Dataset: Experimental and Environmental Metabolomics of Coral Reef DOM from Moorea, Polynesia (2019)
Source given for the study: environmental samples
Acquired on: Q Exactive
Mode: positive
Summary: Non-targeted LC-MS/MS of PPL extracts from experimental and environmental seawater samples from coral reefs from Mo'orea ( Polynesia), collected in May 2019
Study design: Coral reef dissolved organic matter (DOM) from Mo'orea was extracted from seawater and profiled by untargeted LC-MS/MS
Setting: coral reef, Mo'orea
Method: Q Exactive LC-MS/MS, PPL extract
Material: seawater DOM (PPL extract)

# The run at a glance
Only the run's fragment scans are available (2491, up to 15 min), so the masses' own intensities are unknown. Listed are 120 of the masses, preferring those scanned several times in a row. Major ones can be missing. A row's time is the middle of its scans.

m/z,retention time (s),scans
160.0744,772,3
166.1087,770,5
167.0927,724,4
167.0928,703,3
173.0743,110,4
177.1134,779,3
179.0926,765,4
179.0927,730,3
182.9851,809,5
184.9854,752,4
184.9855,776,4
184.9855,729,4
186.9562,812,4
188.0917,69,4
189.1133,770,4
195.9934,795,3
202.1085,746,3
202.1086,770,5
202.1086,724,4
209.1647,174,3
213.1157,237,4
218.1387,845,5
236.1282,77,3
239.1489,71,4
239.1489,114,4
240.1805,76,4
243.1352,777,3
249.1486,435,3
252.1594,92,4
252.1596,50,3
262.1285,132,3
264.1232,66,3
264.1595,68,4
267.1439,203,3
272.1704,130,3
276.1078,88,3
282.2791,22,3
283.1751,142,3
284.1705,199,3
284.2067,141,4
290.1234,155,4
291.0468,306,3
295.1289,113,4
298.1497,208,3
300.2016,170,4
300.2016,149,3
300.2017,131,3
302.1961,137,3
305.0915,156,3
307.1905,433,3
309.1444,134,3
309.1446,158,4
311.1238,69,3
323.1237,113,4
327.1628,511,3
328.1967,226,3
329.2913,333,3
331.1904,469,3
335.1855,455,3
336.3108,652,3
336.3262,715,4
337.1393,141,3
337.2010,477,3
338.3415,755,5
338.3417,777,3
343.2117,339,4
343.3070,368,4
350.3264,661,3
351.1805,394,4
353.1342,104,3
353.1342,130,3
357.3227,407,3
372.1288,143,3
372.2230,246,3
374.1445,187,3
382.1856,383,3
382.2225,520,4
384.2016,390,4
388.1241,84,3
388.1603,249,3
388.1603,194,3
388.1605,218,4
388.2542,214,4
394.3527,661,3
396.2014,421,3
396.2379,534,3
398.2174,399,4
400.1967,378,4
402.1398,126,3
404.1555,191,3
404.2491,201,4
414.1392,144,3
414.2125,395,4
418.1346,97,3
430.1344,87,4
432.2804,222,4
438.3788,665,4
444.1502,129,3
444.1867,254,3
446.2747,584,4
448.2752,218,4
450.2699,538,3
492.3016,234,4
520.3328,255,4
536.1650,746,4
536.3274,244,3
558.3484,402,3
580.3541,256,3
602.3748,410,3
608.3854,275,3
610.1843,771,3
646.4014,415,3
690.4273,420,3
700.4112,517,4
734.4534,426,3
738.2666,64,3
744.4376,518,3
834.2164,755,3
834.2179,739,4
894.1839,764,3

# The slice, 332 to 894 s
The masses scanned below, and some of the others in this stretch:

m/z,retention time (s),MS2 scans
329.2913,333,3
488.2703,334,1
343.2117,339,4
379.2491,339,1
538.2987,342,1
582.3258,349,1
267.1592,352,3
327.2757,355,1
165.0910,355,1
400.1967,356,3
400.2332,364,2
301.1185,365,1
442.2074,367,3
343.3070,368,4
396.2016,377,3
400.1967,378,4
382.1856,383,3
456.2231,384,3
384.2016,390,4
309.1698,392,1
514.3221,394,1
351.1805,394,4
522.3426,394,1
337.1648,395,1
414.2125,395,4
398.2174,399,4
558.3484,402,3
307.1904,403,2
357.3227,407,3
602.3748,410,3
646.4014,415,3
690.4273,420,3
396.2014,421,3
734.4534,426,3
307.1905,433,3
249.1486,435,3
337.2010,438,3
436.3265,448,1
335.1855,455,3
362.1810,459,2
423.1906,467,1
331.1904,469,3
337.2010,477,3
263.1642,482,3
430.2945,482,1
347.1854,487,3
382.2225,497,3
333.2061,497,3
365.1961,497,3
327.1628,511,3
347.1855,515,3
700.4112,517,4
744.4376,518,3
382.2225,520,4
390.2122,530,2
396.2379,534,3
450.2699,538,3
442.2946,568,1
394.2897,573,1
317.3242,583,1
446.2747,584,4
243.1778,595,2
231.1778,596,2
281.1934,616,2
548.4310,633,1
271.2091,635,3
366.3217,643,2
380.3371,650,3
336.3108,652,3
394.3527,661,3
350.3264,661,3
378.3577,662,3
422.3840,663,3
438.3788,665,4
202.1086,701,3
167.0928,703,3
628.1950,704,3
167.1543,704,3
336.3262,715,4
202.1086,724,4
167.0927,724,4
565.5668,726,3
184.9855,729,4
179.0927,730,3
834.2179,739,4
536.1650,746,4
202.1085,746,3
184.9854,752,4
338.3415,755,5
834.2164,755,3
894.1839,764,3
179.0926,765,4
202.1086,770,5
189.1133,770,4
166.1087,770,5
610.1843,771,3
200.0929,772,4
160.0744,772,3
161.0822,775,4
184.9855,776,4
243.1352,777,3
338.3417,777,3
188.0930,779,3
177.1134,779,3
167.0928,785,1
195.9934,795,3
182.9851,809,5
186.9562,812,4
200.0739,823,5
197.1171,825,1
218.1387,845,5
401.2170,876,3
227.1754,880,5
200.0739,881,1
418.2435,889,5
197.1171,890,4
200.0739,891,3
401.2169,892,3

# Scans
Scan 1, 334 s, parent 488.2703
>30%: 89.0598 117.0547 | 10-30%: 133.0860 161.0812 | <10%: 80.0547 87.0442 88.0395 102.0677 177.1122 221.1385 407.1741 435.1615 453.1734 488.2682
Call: C20H42NO12+; most likely C20H38O12 as [M+NH4]+. No structure assigned. (p = 0.93).
Assigned peaks:
  87.0442 C4H7O2+
  89.0598 C4H9O2+
  117.0547 C5H9O3+
  133.0860 C6H13O3+
  161.0812 C7H13O4+
  177.1122 C8H17O4+
  488.2682 precursor

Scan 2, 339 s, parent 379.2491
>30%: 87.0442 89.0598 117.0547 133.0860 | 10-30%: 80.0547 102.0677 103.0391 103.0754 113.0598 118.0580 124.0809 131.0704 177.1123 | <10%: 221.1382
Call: Best ion formula, uncertain: C22H35O5+. (p = 0.70).
Assigned peaks:
  87.0442 C4H7O2+
  103.0391 C4H7O3+
  103.0754 C5H11O2+
  113.0598 C6H9O2+
  117.0547 C5H9O3+
  131.0704 C6H11O3+

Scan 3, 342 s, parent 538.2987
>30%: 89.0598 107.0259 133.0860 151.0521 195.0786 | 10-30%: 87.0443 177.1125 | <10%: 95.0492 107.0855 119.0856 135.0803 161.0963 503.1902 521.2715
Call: C22H49ClNO11+; most likely C22H45ClO11 as [M+NH4]+. No structure assigned. (p = 0.93). Class: Organooxygen compounds.
Ranked candidates for C22H45ClO11 [M+NH4]+:
  OCCOCCOCCOCCOCCOCCOCCOCCOCCOCCOCCCl, p=0.46
  none of these, p=0.54
Assigned peaks:
  87.0443 C4H7O2+
  89.0598 C4H9O2+
  95.0492 C6H7O+
  107.0259 C4H8ClO+
  107.0855 C8H11+
  119.0856 C9H11+
  133.0860 C6H13O3+
  135.0803 C9H11O+
  151.0521 C6H12ClO2+
  161.0963 C11H13O+
  177.1125 C8H17O4+
  195.0786 C8H16ClO3+
  521.2715 C22H46ClO11+ (NH3 lost)

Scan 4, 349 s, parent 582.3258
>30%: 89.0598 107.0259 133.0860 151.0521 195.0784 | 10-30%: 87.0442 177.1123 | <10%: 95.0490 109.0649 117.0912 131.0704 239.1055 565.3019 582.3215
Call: C24H53ClNO12+; most likely C24H49ClO12 as [M+NH4]+. No structure assigned. (p = 0.95).
Ranked candidates for C24H49ClO12 [M+NH4]+:
  OCCOCCOCCOCCOCCOCCOCCOCCOCCOCCOCCOCCCl, p=0.47
  none of these, p=0.53
Assigned peaks:
  87.0442 C4H7O2+
  89.0598 C4H9O2+
  107.0259 C4H8ClO+
  117.0912 C6H13O2+
  133.0860 C6H13O3+
  151.0521 C6H12ClO2+
  177.1123 C8H17O4+
  195.0784 C8H16ClO3+
  239.1055 C10H20ClO4+
  582.3215 precursor

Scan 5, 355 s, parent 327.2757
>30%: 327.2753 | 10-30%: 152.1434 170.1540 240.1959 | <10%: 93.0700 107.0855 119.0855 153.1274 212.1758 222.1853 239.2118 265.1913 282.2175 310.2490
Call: C17H35N4O2+; most likely C17H34N4O2 as [M+H]+. No structure assigned. (p = 0.82).
Assigned peaks:
  93.0700 C7H9+
  107.0855 C8H11+
  119.0855 C9H11+
  152.1434 C10H18N+ (C7H17N3O2 lost)
  153.1274 C10H17O+ (C7H18N4O lost)
  170.1540 C10H20NO+ (C7H15N3O lost)
  212.1758 C11H22N3O+ (C6H13NO lost)
  222.1853 C14H24NO+ (C3H11N3O lost)
  239.2118 C14H27N2O+ (C3H8N2O lost)
  240.1959 C14H26NO2+ (C3H9N3 lost)
  282.2175 C15H28N3O2+ (C2H7N lost)
  310.2490 C17H32N3O2+ (NH3 lost)
  327.2753 precursor

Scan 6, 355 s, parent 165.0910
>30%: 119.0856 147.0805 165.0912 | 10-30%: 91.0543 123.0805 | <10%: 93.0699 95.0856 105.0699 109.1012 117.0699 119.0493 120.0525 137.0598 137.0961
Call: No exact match. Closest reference: 1-acetyl-2,4-dimethoxybenzene, COc1ccc(C(C)=O)c(OC)c1 ([M+H]+ 181.0859), shifted by -15.9949 (-O). Formula C10H12O2, [M+H]+. Most simply one oxygen fewer (a deoxy form), position undetermined. The formula is firmer than the structure.
Assigned peaks:
  91.0543 C7H7+ (C3H6O2 lost)
  105.0699 C8H9+ (C2H4O2 lost)
  119.0856 C9H11+ (CH2O2 lost)
  123.0805 C8H11O+ (C2H2O lost)
  147.0805 C10H11O+ (H2O lost)
  165.0912 precursor

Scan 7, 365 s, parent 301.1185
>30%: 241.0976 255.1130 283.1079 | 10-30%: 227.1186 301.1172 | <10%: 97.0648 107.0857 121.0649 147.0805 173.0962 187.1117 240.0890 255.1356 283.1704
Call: C16H17N2O4+; most likely C16H16N2O4 as [M+H]+. No structure assigned. (p = 0.81).
Ranked candidates for C16H16N2O4 [M+H]+:
  C=CC1=C(C)C(=CC2=C(C)C(=CCC(=O)O)C(=O)N2)NC1=O (in silico), p=0.05
  C=CC1=C(C)C(=O)NC1=CC1=C(C)C(=CCC(=O)O)C(=O)N1 (in silico), p=0.05
  none of these, p=0.90
Assigned peaks:
  97.0648 C6H9O+
  107.0857 C8H11+ (C8H6N2O4 lost)
  121.0649 C8H9O+ (C8H8N2O3 lost)
  147.0805 C10H11O+ (C6H6N2O3 lost)
  173.0962 C12H13O+ (C4H4N2O3 lost)
  187.1117 C13H15O+ (C3H2N2O3 lost)
  227.1186 C14H15N2O+ (C2H2O3 lost)
  241.0976 C14H13N2O2+ (C2H4O2 lost)
  255.1130 C15H15N2O2+ (CH2O2 lost)
  283.1079 C16H15N2O3+ (H2O lost)
  301.1172 precursor

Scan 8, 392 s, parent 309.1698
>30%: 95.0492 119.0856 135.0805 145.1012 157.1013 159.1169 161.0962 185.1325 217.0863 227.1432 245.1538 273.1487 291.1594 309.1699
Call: C17H25O5+; most likely C17H24O5 as [M+H]+. No structure assigned. (p = 0.78).
Assigned peaks:
  95.0492 C6H7O+
  119.0856 C9H11+ (C8H14O5 lost)
  135.0805 C9H11O+ (C8H14O4 lost)
  145.1012 C11H13+ (C6H12O5 lost)
  157.1013 C12H13+ (C5H12O5 lost)
  159.1169 C12H15+ (C5H10O5 lost)
  161.0962 C11H13O+ (C6H12O4 lost)
  185.1325 C14H17+ (C3H8O5 lost)
  227.1432 C16H19O+
  245.1538 C16H21O2+ (CH2O2 + H2O lost)
  273.1487 C17H21O3+ (2 H2O lost)
  291.1594 C17H23O4+ (H2O lost)
  309.1699 precursor

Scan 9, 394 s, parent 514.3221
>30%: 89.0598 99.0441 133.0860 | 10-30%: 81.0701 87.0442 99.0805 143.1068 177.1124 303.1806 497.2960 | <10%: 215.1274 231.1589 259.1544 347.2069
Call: C23H48NO11+; most likely C23H44O11 as [M+NH4]+. No structure assigned. (p = 0.96).
Assigned peaks:
  81.0701 C6H9+
  87.0442 C4H7O2+
  89.0598 C4H9O2+
  99.0441 C5H7O2+
  99.0805 C6H11O+
  133.0860 C6H13O3+
  143.1068 C8H15O2+
  177.1124 C8H17O4+
  215.1274 C11H19O4+
  231.1589 C12H23O4+
  259.1544 C13H23O5+
  497.2960 C23H45O11+ (NH3 lost)

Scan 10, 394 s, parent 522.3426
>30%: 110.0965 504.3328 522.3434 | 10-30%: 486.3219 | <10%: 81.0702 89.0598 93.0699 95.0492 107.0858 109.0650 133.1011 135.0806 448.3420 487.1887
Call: Ion formula C29H48NO7+; adduct and structure open. (p = 1.00).
Assigned peaks:
  81.0702 C6H9+
  93.0699 C7H9+
  95.0492 C6H7O+
  107.0858 C8H11+
  109.0650 C7H9O+
  110.0965 C7H12N+
  133.1011 C10H13+
  135.0806 C9H11O+
  448.3420 C27H46NO4+ (C2H2O3 lost)
  486.3219 C29H44NO5+ (2 H2O lost)
  504.3328 C29H46NO6+ (H2O lost)
  522.3434 precursor

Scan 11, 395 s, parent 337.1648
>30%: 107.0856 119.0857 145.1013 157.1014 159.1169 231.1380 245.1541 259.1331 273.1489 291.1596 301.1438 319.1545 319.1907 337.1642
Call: Ion formula C18H25O6+; adduct and structure open. (p = 1.00).
Assigned peaks:
  107.0856 C8H11+
  119.0857 C9H11+
  145.1013 C11H13+ (C7H12O6 lost)
  157.1014 C12H13+ (C6H12O6 lost)
  159.1169 C12H15+ (C6H10O6 lost)
  231.1380 C15H19O2+ (C3H6O4 lost)
  245.1541 C16H21O2+ (C2H4O4 lost)
  259.1331 C16H19O3+ (C2H6O3 lost)
  273.1489 C17H21O3+ (CH2O2 + H2O lost)
  291.1596 C17H23O4+ (CH2O2 lost)
  301.1438 C18H21O4+ (2 H2O lost)
  319.1545 C18H23O5+ (H2O lost)
  337.1642 precursor

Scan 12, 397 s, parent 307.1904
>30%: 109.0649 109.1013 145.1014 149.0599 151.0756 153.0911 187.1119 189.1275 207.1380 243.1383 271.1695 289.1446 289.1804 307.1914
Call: Ion formula C18H27O4+; adduct and structure open. (p = 0.98).
Assigned peaks:
  109.0649 C7H9O+ (C11H18O3 lost)
  109.1013 C8H13+ (C10H14O4 lost)
  145.1014 C11H13+ (C7H14O4 lost)
  149.0599 C9H9O2+ (C9H18O2 lost)
  151.0756 C9H11O2+ (C9H16O2 lost)
  153.0911 C9H13O2+ (C9H14O2 lost)
  187.1119 C13H15O+ (C5H12O3 lost)
  189.1275 C13H17O+ (C5H10O3 lost)
  207.1380 C13H19O2+ (C5H8O2 lost)
  243.1383 C16H19O2+
  271.1695 C18H23O2+ (2 H2O lost)
  289.1804 C18H25O3+ (H2O lost)
  307.1914 precursor

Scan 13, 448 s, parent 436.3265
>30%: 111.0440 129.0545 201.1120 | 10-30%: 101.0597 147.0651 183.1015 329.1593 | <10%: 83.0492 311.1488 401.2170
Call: Ranked ion formulas (unconfirmed): C22H46NO7+, score 0.90. The first would be C22H42O7 as [M+NH4]+. Under C22H46NO7+: assigned ions: 201.1120 C10H17O4+, 183.1015 C10H15O3+, 147.0651 C6H11O4+, 129.0545 C6H9O3+, 111.0440 C6H7O2+, 101.0597 C5H9O2+, 83.0492 C5H7O+.

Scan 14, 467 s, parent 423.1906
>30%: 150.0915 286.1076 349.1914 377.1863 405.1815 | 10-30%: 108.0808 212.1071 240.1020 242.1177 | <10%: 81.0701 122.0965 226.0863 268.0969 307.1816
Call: C24H27N2O5+; most likely C24H26N2O5 as [M+H]+. No structure assigned. (p = 0.86).
Assigned peaks:
  108.0808 C7H10N+
  150.0915 C9H12NO+
  212.1071 C14H14NO+
  226.0863 C14H12NO2+ (C10H15NO3 lost)
  240.1020 C15H14NO2+ (C9H13NO3 lost)
  242.1177 C15H16NO2+ (C9H11NO3 lost)
  286.1076 C16H16NO4+ (C8H11NO lost)
  349.1914 C22H25N2O2+ (C2H2O3 lost)
  377.1863 C23H25N2O3+ (CH2O2 lost)
  405.1815 C24H25N2O4+ (H2O lost)

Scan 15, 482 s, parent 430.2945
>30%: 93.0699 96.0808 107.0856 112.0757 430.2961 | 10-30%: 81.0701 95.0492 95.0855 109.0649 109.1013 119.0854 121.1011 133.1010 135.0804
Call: Ion formula C26H40NO4+; adduct and structure open. (p = 1.00).
Assigned peaks:
  81.0701 C6H9+
  93.0699 C7H9+
  95.0492 C6H7O+
  95.0855 C7H11+
  96.0808 C6H10N+
  107.0856 C8H11+
  109.0649 C7H9O+
  109.1013 C8H13+
  112.0757 C6H10NO+
  119.0854 C9H11+
  121.1011 C9H13+
  133.1010 C10H13+
  135.0804 C9H11O+
  430.2961 precursor

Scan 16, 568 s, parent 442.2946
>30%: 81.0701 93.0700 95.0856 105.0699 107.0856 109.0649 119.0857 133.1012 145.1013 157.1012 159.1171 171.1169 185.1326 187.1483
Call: Ion formula C27H40NO4+; adduct and structure open. (p = 0.95).
Assigned peaks:
  81.0701 C6H9+
  93.0700 C7H9+
  95.0856 C7H11+
  105.0699 C8H9+
  107.0856 C8H11+
  109.0649 C7H9O+
  119.0857 C9H11+
  133.1012 C10H13+
  145.1013 C11H13+
  157.1012 C12H13+
  159.1171 C12H15+
  171.1169 C13H15+
  185.1326 C14H17+
  187.1483 C14H19+

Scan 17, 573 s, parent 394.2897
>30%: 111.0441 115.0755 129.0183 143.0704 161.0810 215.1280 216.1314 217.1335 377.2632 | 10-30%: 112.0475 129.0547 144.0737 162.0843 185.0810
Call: Neutral losses: NH3 to 377.2632. By mass alone: 161.0810 C7H13O4+, 143.0704 C7H11O3+, 129.0547 C6H9O3+, 129.0183 C5H5O4+, 115.0755 C6H11O2+, 111.0441 C6H7O2+.

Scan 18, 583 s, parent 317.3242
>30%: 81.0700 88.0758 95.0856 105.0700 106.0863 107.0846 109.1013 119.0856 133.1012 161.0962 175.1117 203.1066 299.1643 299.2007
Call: Ion formula C19H42NO2+; adduct and structure open. The selected precursor is its M+1 isotope peak.

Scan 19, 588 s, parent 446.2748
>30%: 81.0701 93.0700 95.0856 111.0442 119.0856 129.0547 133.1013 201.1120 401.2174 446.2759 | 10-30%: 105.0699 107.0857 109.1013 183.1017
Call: C22H40NO8+; most likely C22H36O8 as [M+NH4]+. No structure assigned. (p = 0.88).
Assigned peaks:
  81.0701 C6H9+
  93.0700 C7H9+
  95.0856 C7H11+
  105.0699 C8H9+
  107.0857 C8H11+
  109.1013 C8H13+
  111.0442 C6H7O2+
  119.0856 C9H11+
  129.0547 C6H9O3+
  133.1013 C10H13+
  183.1017 C10H15O3+
  201.1120 C10H17O4+
  401.2174 C20H33O8+ (C2H7N lost)
  446.2759 precursor

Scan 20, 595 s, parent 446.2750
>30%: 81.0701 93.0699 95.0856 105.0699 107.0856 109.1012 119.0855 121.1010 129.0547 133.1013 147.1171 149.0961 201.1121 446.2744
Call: C22H40NO8+; most likely C22H36O8 as [M+NH4]+. No structure assigned. (p = 0.78).
Assigned peaks:
  81.0701 C6H9+
  93.0699 C7H9+
  95.0856 C7H11+
  105.0699 C8H9+
  107.0856 C8H11+
  109.1012 C8H13+
  119.0855 C9H11+
  121.1010 C9H13+
  129.0547 C6H9O3+
  133.1013 C10H13+
  147.1171 C11H15+
  149.0961 C10H13O+
  201.1121 C10H17O4+
  446.2744 precursor

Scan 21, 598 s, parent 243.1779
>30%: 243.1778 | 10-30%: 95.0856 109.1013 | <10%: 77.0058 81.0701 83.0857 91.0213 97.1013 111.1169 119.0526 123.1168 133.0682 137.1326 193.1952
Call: C14H27OS+; most likely C14H26OS as [M+H]+. No structure assigned. (p = 0.79).
Assigned peaks:
  77.0058 C2H5OS+ (C12H22 lost)
  81.0701 C6H9+ (C8H18OS lost)
  83.0857 C6H11+ (C8H16OS lost)
  91.0213 C3H7OS+ (C11H20 lost)
  95.0856 C7H11+ (C7H16OS lost)
  97.1013 C7H13+ (C7H14OS lost)
  109.1013 C8H13+ (C6H14OS lost)
  111.1169 C8H15+ (C6H12OS lost)
  119.0526 C5H11OS+ (C9H16 lost)
  123.1168 C9H15+ (C5H12OS lost)
  133.0682 C6H13OS+ (C8H14 lost)
  137.1326 C10H17+ (C4H10OS lost)
  193.1952 C14H25+ (H2OS lost)
  243.1778 precursor

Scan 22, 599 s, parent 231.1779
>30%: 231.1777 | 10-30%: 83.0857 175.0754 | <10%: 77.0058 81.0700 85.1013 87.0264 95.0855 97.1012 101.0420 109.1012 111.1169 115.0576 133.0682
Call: C13H27OS+; most likely C13H26OS as [M+H]+. No structure assigned. This scan alone may not settle the call. (p = 0.90).
Assigned peaks:
  77.0058 C2H5OS+ (C11H22 lost)
  81.0700 C6H9+
  83.0857 C6H11+ (C7H16OS lost)
  85.1013 C6H13+ (C7H14OS lost)
  87.0264 C4H7S+ (C9H20O lost)
  95.0855 C7H11+
  97.1012 C7H13+ (C6H14OS lost)
  101.0420 C5H9S+ (C8H18O lost)
  109.1012 C8H13+
  111.1169 C8H15+ (C5H12OS lost)
  115.0576 C6H11S+ (C7H16O lost)
  133.0682 C6H13OS+ (C7H14 lost)
  231.1777 precursor

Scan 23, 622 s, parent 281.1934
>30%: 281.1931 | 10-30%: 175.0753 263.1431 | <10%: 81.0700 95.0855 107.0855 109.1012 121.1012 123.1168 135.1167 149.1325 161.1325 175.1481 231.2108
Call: By mass alone: 161.1325 C12H17+, 149.1325 C11H17+, 135.1167 C10H15+, 123.1168 C9H15+, 121.1012 C9H13+, 109.1012 C8H13+, 107.0855 C8H11+, 95.0855 C7H11+, 81.0700 C6H9+.

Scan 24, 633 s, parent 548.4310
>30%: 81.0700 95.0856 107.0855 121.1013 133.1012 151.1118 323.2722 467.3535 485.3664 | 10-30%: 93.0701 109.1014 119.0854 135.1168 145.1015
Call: Best ion formula, uncertain: C33H58NO5+. (p = 0.67).
Assigned peaks:
  81.0700 C6H9+
  93.0701 C7H9+
  95.0856 C7H11+
  107.0855 C8H11+
  109.1014 C8H13+
  119.0854 C9H11+
  121.1013 C9H13+
  133.1012 C10H13+
  135.1168 C10H15+
  145.1015 C11H13+
  151.1118 C10H15O+
  467.3535 C31H47O3+

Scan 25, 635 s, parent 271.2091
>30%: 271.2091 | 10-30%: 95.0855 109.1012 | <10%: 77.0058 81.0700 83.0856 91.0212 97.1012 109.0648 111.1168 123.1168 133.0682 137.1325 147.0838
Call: C16H31OS+; most likely C16H30OS as [M+H]+. No structure assigned. (p = 0.88).
Assigned peaks:
  77.0058 C2H5OS+ (C14H26 lost)
  81.0700 C6H9+ (C10H22OS lost)
  83.0856 C6H11+ (C10H20OS lost)
  91.0212 C3H7OS+ (C13H24 lost)
  95.0855 C7H11+ (C9H20OS lost)
  97.1012 C7H13+ (C9H18OS lost)
  109.0648 C7H9O+
  109.1012 C8H13+ (C8H18OS lost)
  111.1168 C8H15+ (C8H16OS lost)
  123.1168 C9H15+ (C7H16OS lost)
  133.0682 C6H13OS+ (C10H18 lost)
  137.1325 C10H17+ (C6H14OS lost)
  147.0838 C7H15OS+ (C9H16 lost)
  271.2091 precursor

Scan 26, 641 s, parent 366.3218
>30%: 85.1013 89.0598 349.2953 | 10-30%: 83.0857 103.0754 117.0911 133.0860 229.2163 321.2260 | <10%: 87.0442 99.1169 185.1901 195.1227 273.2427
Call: Neutral losses: NH3 to 349.2953. By mass alone: 133.0860 C6H13O3+, 117.0911 C6H13O2+, 103.0754 C5H11O2+, 99.1169 C7H15+, 89.0598 C4H9O2+, 87.0442 C4H7O2+, 85.1013 C6H13+, 83.0857 C6H11+. Often a marker: 133.0860 (polyethylene glycol unit), 89.0598 (polyethylene glycol unit); isomers are possible.

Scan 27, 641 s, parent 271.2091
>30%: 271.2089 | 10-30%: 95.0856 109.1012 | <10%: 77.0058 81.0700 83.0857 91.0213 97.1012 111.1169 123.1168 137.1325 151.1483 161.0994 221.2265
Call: C16H31OS+; most likely C16H30OS as [M+H]+. No structure assigned. (p = 0.88).
Assigned peaks:
  77.0058 C2H5OS+ (C14H26 lost)
  81.0700 C6H9+ (C10H22OS lost)
  83.0857 C6H11+ (C10H20OS lost)
  91.0213 C3H7OS+ (C13H24 lost)
  95.0856 C7H11+ (C9H20OS lost)
  97.1012 C7H13+ (C9H18OS lost)
  109.1012 C8H13+ (C8H18OS lost)
  111.1169 C8H15+ (C8H16OS lost)
  123.1168 C9H15+ (C7H16OS lost)
  137.1325 C10H17+ (C6H14OS lost)
  151.1483 C11H19+ (C5H12OS lost)
  161.0994 C8H17OS+ (C8H14 lost)
  221.2265 C16H29+ (H2OS lost)
  271.2089 precursor

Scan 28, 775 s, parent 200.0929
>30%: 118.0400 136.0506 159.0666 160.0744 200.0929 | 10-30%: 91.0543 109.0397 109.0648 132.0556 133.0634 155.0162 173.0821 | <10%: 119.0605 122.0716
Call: Ion formula C10H10N5+; adduct and structure open. (p = 0.93).
Assigned peaks:
  91.0543 C7H7+ (C3H3N5 lost)
  118.0400 C6H4N3+ (C4H6N2 lost)
  119.0605 C7H7N2+ (C3H3N3 lost)
  122.0716 C6H8N3+ (C4H2N2 lost)
  132.0556 C7H6N3+ (C3H4N2 lost)
  133.0634 C7H7N3+•
  159.0666 C8H7N4+ (C2H3N lost)
  160.0744 C8H8N4+•
  173.0821 C9H9N4+ (HCN lost)
  200.0929 precursor

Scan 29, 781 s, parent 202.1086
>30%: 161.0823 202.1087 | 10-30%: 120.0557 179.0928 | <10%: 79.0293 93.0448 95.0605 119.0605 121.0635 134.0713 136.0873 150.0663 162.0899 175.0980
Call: Ion formula C10H12N5+; adduct and structure open. (p = 0.99).
Assigned peaks:
  79.0293 C4H3N2+ (C6H9N3 lost)
  93.0448 C5H5N2+ (C5H7N3 lost)
  120.0557 C6H6N3+ (C4H6N2 lost)
  134.0713 C7H8N3+ (C3H4N2 lost)
  161.0823 C8H9N4+ (C2H3N lost)
  175.0980 C9H11N4+ (HCN lost)
  202.1087 precursor

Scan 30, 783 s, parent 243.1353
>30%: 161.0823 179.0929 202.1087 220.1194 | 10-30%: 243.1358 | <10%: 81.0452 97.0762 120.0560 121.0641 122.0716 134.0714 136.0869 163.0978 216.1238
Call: Ion formula C12H15N6+; adduct and structure open. This ion alone may not settle the call. (p = 0.97).
Assigned peaks:
  120.0560 C6H6N3+ (C6H9N3 lost)
  161.0823 C8H9N4+ (C4H6N2 lost)
  202.1087 C10H12N5+ (C2H3N lost)
  243.1358 precursor

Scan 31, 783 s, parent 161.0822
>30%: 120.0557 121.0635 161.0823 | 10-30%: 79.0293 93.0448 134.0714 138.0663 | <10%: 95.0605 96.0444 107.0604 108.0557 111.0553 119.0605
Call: Ion formula C8H9N4+; adduct and structure open. (p = 1.00).
Assigned peaks:
  79.0293 C4H3N2+ (C4H6N2 lost)
  93.0448 C5H5N2+ (C3H4N2 lost)
  95.0605 C5H7N2+ (C3H2N2 lost)
  107.0604 C6H7N2+ (C2H2N2 lost)
  119.0605 C7H7N2+ (CH2N2 lost)
  120.0557 C6H6N3+ (C2H3N lost)
  121.0635 C6H7N3+•
  134.0714 C7H8N3+ (HCN lost)
  161.0823 precursor

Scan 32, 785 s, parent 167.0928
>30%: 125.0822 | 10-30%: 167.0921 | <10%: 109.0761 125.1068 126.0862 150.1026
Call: C7H11N4O+; most likely C7H10N4O as [M+H]+. No structure assigned. (p = 0.94). Class: Organonitrogen compounds.
Ranked candidates for C7H10N4O [M+H]+:
  CC(=O)Nc1nc(C)nc(C)n1 (in silico), p=0.06
  CC(=O)Nc1nnc(C)c(C)n1 (in silico), p=0.05
  N-[6-(methylamino)pyrimidin-4-yl]acetamide, CNc1cc(NC(C)=O)ncn1, p=0.04
  none of these, p=0.85
Assigned peaks:
  125.0822 C5H9N4+ (C2H2O lost)
  167.0921 precursor

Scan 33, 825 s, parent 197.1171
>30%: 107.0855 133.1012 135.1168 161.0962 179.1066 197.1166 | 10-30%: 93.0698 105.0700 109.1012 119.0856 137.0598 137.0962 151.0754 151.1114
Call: Loliolide, C11H16O3, [M+H]+, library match (level 2). SMILES CC1(C)CC(O)CC2(C)OC(=O)C=C12 No standard was run, so an isomer is possible.
Assigned peaks:
  93.0698 C7H9+ (C4H8O3 lost)
  105.0700 C8H9+ (C3H8O3 lost)
  107.0855 C8H11+ (C3H6O3 lost)
  109.1012 C8H13+ (C3H4O3 lost)
  119.0856 C9H11+ (C2H6O3 lost)
  133.1012 C10H13+ (CH2O2 + H2O lost)
  135.1168 C10H15+ (CH2O3 lost)
  137.0598 C8H9O2+ (C3H8O lost)
  137.0962 C9H13O+ (C2H4O2 lost)
  151.0754 C9H11O2+ (C2H6O lost)
  151.1114 C10H15O+ (CH2O2 lost)
  161.0962 C11H13O+ (2 H2O lost)
  179.1066 C11H15O2+ (H2O lost)
  197.1166 precursor

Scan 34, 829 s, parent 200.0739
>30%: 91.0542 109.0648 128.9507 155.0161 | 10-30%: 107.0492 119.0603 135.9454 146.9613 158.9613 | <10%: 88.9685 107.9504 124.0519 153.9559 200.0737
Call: Ion formula C9H14NO2S+; adduct and structure open. (p = 1.00).
Assigned peaks:
  88.9685 C2HO2S+ (C7H13N lost)
  91.0542 C7H7+ (C2H7NO2S lost)
  107.0492 C7H7O+ (C2H7NOS lost)
  109.0648 C7H9O+ (C2H5NOS lost)
  155.0161 C7H7O2S+ (C2H7N lost)
  200.0737 precursor

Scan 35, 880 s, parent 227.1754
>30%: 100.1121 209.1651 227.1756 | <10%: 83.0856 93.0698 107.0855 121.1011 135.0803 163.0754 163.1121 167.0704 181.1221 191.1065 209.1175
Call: Best ion formula, uncertain: C12H23N2O2+. (p = 0.82).
Assigned peaks:
  100.1121 C6H14N+ (C6H9NO2 lost)
  107.0855 C8H11+ (C4H12N2O2 lost)
  121.1011 C9H13+ (C3H10N2O2 lost)
  135.0803 C9H11O+
  209.1651 C12H21N2O+ (H2O lost)
  227.1756 precursor

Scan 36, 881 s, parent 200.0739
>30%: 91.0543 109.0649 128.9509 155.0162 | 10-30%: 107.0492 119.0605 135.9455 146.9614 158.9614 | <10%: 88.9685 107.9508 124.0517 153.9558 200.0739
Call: Ion formula C9H14NO2S+; adduct and structure open. (p = 1.00). Class: Benzene and substituted derivatives.
Assigned peaks:
  88.9685 C2HO2S+ (C7H13N lost)
  91.0543 C7H7+ (C2H7NO2S lost)
  107.0492 C7H7O+ (C2H7NOS lost)
  109.0649 C7H9O+ (C2H5NOS lost)
  155.0162 C7H7O2S+ (C2H7N lost)
  200.0739 precursor

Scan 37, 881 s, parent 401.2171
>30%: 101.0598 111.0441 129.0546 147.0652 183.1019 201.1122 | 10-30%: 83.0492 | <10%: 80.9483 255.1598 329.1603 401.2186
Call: Ion formula C20H33O8+; adduct and structure open. (p = 1.00).
Assigned peaks:
  83.0492 C5H7O+
  101.0598 C5H9O2+
  111.0441 C6H7O2+
  129.0546 C6H9O3+
  147.0652 C6H11O4+
  183.1019 C10H15O3+
  201.1122 C10H17O4+
  255.1598 C14H23O4+ (C6H10O4 lost)
  329.1603 C16H25O7+ (C4H8O lost)
  401.2186 precursor

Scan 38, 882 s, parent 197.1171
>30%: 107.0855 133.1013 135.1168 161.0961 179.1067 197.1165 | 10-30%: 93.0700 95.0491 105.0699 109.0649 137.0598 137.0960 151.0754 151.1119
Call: Loliolide, C11H16O3, [M+H]+, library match (level 2). SMILES CC1(C)CC(O)CC2(C)OC(=O)C=C12.
Assigned peaks:
  93.0700 C7H9+ (C4H8O3 lost)
  95.0491 C6H7O+ (C5H10O2 lost)
  105.0699 C8H9+ (C3H8O3 lost)
  107.0855 C8H11+ (C3H6O3 lost)
  109.0649 C7H9O+ (C4H8O2 lost)
  133.1013 C10H13+ (CH2O2 + H2O lost)
  135.1168 C10H15+ (CH2O3 lost)
  137.0598 C8H9O2+ (C3H8O lost)
  137.0960 C9H13O+ (C2H4O2 lost)
  151.0754 C9H11O2+ (C2H6O lost)
  151.1119 C10H15O+ (CH2O2 lost)
  161.0961 C11H13O+ (2 H2O lost)
  179.1067 C11H15O2+ (H2O lost)
  197.1165 precursor

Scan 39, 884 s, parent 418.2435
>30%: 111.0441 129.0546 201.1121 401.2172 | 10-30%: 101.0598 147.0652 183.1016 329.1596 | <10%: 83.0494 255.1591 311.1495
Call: [M+NH4]+ of C20H32O8. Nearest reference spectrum (AA-BD)2 cylic, O=C1CCCCC(=O)OCCCCOC(=O)CCCCC(=O)OCCCCO1; the fit is partial, so an isomer is as likely.
Assigned peaks:
  83.0494 C5H7O+
  101.0598 C5H9O2+
  111.0441 C6H7O2+
  129.0546 C6H9O3+
  147.0652 C6H11O4+
  183.1016 C10H15O3+
  201.1121 C10H17O4+
  255.1591 C14H23O4+ (C6H13NO4 lost)
  401.2172 C20H33O8+ (NH3 lost)

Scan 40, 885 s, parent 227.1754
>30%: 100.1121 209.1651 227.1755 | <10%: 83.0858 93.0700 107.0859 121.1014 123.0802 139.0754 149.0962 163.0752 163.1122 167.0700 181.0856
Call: Ion formula C12H23N2O2+; adduct and structure open. (p = 1.00).
Assigned peaks:
  83.0858 C6H11+ (C6H12N2O2 lost)
  100.1121 C6H14N+ (C6H9NO2 lost)
  121.1014 C9H13+ (C3H10N2O2 lost)
  209.1651 C12H21N2O+ (H2O lost)
  227.1755 precursor

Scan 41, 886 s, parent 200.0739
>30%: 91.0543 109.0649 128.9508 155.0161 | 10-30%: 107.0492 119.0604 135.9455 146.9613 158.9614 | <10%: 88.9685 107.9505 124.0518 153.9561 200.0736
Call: Ion formula C9H14NO2S+; adduct and structure open. (p = 1.00).
Assigned peaks:
  88.9685 C2HO2S+ (C7H13N lost)
  91.0543 C7H7+ (C2H7NO2S lost)
  107.0492 C7H7O+ (C2H7NOS lost)
  109.0649 C7H9O+ (C2H5NOS lost)
  155.0161 C7H7O2S+ (C2H7N lost)
  200.0736 precursor

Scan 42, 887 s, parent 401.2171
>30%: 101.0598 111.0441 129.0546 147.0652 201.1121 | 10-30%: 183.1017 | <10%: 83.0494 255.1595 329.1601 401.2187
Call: Ion formula C20H33O8+; adduct and structure open. (p = 1.00).
Assigned peaks:
  83.0494 C5H7O+
  101.0598 C5H9O2+
  111.0441 C6H7O2+
  129.0546 C6H9O3+
  147.0652 C6H11O4+
  183.1017 C10H15O3+
  201.1121 C10H17O4+
  255.1595 C14H23O4+ (C6H10O4 lost)
  401.2187 precursor

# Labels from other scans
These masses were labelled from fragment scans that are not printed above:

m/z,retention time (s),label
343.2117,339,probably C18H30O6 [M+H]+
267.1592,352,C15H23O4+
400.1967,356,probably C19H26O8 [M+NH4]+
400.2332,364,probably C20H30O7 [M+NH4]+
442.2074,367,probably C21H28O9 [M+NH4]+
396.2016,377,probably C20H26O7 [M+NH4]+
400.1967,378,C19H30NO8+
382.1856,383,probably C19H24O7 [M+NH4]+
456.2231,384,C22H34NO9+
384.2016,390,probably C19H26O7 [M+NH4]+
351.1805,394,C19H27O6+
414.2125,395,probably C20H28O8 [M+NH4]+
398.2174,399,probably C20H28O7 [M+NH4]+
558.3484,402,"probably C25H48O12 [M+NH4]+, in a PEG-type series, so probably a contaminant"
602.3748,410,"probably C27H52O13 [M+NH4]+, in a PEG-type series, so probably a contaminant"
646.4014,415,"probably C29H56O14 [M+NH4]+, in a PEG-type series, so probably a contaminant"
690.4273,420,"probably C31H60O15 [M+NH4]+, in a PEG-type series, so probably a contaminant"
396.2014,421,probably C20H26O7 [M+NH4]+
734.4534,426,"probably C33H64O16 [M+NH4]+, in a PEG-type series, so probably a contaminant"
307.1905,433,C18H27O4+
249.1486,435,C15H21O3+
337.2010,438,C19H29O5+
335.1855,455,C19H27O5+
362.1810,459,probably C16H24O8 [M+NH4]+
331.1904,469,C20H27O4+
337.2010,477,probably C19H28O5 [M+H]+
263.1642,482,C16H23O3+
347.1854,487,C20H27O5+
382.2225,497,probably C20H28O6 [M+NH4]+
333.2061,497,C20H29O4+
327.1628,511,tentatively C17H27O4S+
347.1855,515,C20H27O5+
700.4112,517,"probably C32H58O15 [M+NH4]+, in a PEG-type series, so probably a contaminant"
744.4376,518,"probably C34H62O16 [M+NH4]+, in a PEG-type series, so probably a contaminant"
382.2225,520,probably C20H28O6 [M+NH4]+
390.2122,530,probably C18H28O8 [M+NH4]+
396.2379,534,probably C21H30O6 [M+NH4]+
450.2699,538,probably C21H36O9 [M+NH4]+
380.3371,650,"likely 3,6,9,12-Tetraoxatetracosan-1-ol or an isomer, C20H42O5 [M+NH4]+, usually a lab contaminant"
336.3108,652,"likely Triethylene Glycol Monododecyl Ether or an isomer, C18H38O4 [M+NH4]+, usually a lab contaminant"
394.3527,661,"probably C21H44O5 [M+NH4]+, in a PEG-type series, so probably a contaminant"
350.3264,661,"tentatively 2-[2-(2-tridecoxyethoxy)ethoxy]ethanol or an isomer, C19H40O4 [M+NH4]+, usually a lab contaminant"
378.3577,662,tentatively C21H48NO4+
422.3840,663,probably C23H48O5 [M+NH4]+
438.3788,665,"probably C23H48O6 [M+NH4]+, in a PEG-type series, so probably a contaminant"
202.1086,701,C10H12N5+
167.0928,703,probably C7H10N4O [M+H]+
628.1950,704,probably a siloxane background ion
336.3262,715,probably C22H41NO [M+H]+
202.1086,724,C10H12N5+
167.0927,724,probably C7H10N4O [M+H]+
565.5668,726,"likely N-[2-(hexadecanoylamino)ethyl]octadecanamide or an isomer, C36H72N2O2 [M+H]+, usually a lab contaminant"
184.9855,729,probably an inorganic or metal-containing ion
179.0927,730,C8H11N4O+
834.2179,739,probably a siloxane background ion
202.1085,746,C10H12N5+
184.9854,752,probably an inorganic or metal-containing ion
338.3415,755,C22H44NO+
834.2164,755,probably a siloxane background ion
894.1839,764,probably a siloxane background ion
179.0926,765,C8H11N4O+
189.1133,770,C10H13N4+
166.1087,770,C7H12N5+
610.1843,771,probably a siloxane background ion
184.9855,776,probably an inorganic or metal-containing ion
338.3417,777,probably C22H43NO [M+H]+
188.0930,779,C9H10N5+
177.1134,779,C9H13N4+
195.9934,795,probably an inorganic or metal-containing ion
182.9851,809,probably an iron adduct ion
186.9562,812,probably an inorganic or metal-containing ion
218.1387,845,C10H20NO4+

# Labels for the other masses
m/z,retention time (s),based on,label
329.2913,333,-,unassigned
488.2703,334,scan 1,probably C20H38O12 [M+NH4]+
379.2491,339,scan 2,tentatively C22H35O5+
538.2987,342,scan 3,probably C22H45ClO11 [M+NH4]+
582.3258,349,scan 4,probably C24H49ClO12 [M+NH4]+
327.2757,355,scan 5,probably C17H34N4O2 [M+H]+
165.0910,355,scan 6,probably C10H12O2 [M+H]+
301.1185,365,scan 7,probably C16H16N2O4 [M+H]+
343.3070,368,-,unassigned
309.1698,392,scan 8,probably C17H24O5 [M+H]+
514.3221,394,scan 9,"probably C23H44O11 [M+NH4]+, in a PEG-type series, so probably a contaminant"
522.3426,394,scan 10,C29H48NO7+
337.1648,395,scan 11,C18H25O6+
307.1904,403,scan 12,C18H27O4+
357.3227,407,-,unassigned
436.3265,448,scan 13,unassigned
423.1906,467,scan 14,probably C24H26N2O5 [M+H]+
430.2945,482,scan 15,C26H40NO4+
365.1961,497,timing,probably [M+H]+ of the molecule that gives 382.2225 (C20H28O6)
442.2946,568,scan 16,C27H40NO4+
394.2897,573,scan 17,unassigned
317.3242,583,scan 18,perhaps an isotope peak of C19H42NO2+
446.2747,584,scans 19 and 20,probably C22H36O8 [M+NH4]+
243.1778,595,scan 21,probably C14H26OS [M+H]+
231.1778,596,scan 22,probably C13H26OS [M+H]+
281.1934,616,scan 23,unassigned
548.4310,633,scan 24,tentatively C33H58NO5+
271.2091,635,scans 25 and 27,probably C16H30OS [M+H]+
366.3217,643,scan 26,unassigned
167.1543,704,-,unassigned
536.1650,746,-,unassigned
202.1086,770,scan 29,C10H12N5+
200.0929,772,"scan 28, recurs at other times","C10H10N5+ (perhaps background, or a peak's tail)"
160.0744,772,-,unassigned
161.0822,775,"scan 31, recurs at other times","C8H9N4+ (perhaps background, or a peak's tail)"
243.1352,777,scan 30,probably C12H15N6+
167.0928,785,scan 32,probably C7H10N4O [M+H]+
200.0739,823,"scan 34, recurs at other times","C9H14NO2S+ (perhaps background, or a peak's tail)"
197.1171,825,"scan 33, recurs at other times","putatively Loliolide, C11H16O3 [M+H]+ (perhaps background, or a peak's tail)"
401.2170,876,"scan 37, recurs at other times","C20H33O8+ (perhaps background, or a peak's tail)"
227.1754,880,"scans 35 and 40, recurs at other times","tentatively C12H23N2O2+ (perhaps background, or a peak's tail)"
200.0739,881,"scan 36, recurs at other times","C9H14NO2S+ (perhaps background, or a peak's tail)"
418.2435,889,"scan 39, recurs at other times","tentatively (AA-BD)2 cylic or an isomer, C20H32O8 [M+NH4]+, usually a lab contaminant (perhaps background, or a peak's tail)"
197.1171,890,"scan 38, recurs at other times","putatively Loliolide, C11H16O3 [M+H]+ (perhaps background, or a peak's tail)"
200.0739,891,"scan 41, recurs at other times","C9H14NO2S+ (perhaps background, or a peak's tail)"
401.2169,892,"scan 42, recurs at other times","C20H33O8+ (perhaps background, or a peak's tail)"

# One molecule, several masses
- At 497 s, 2 masses probably come from one molecule, C20H28O6: 382.2225 [M+NH4]+ and 365.1961 [M+H]+.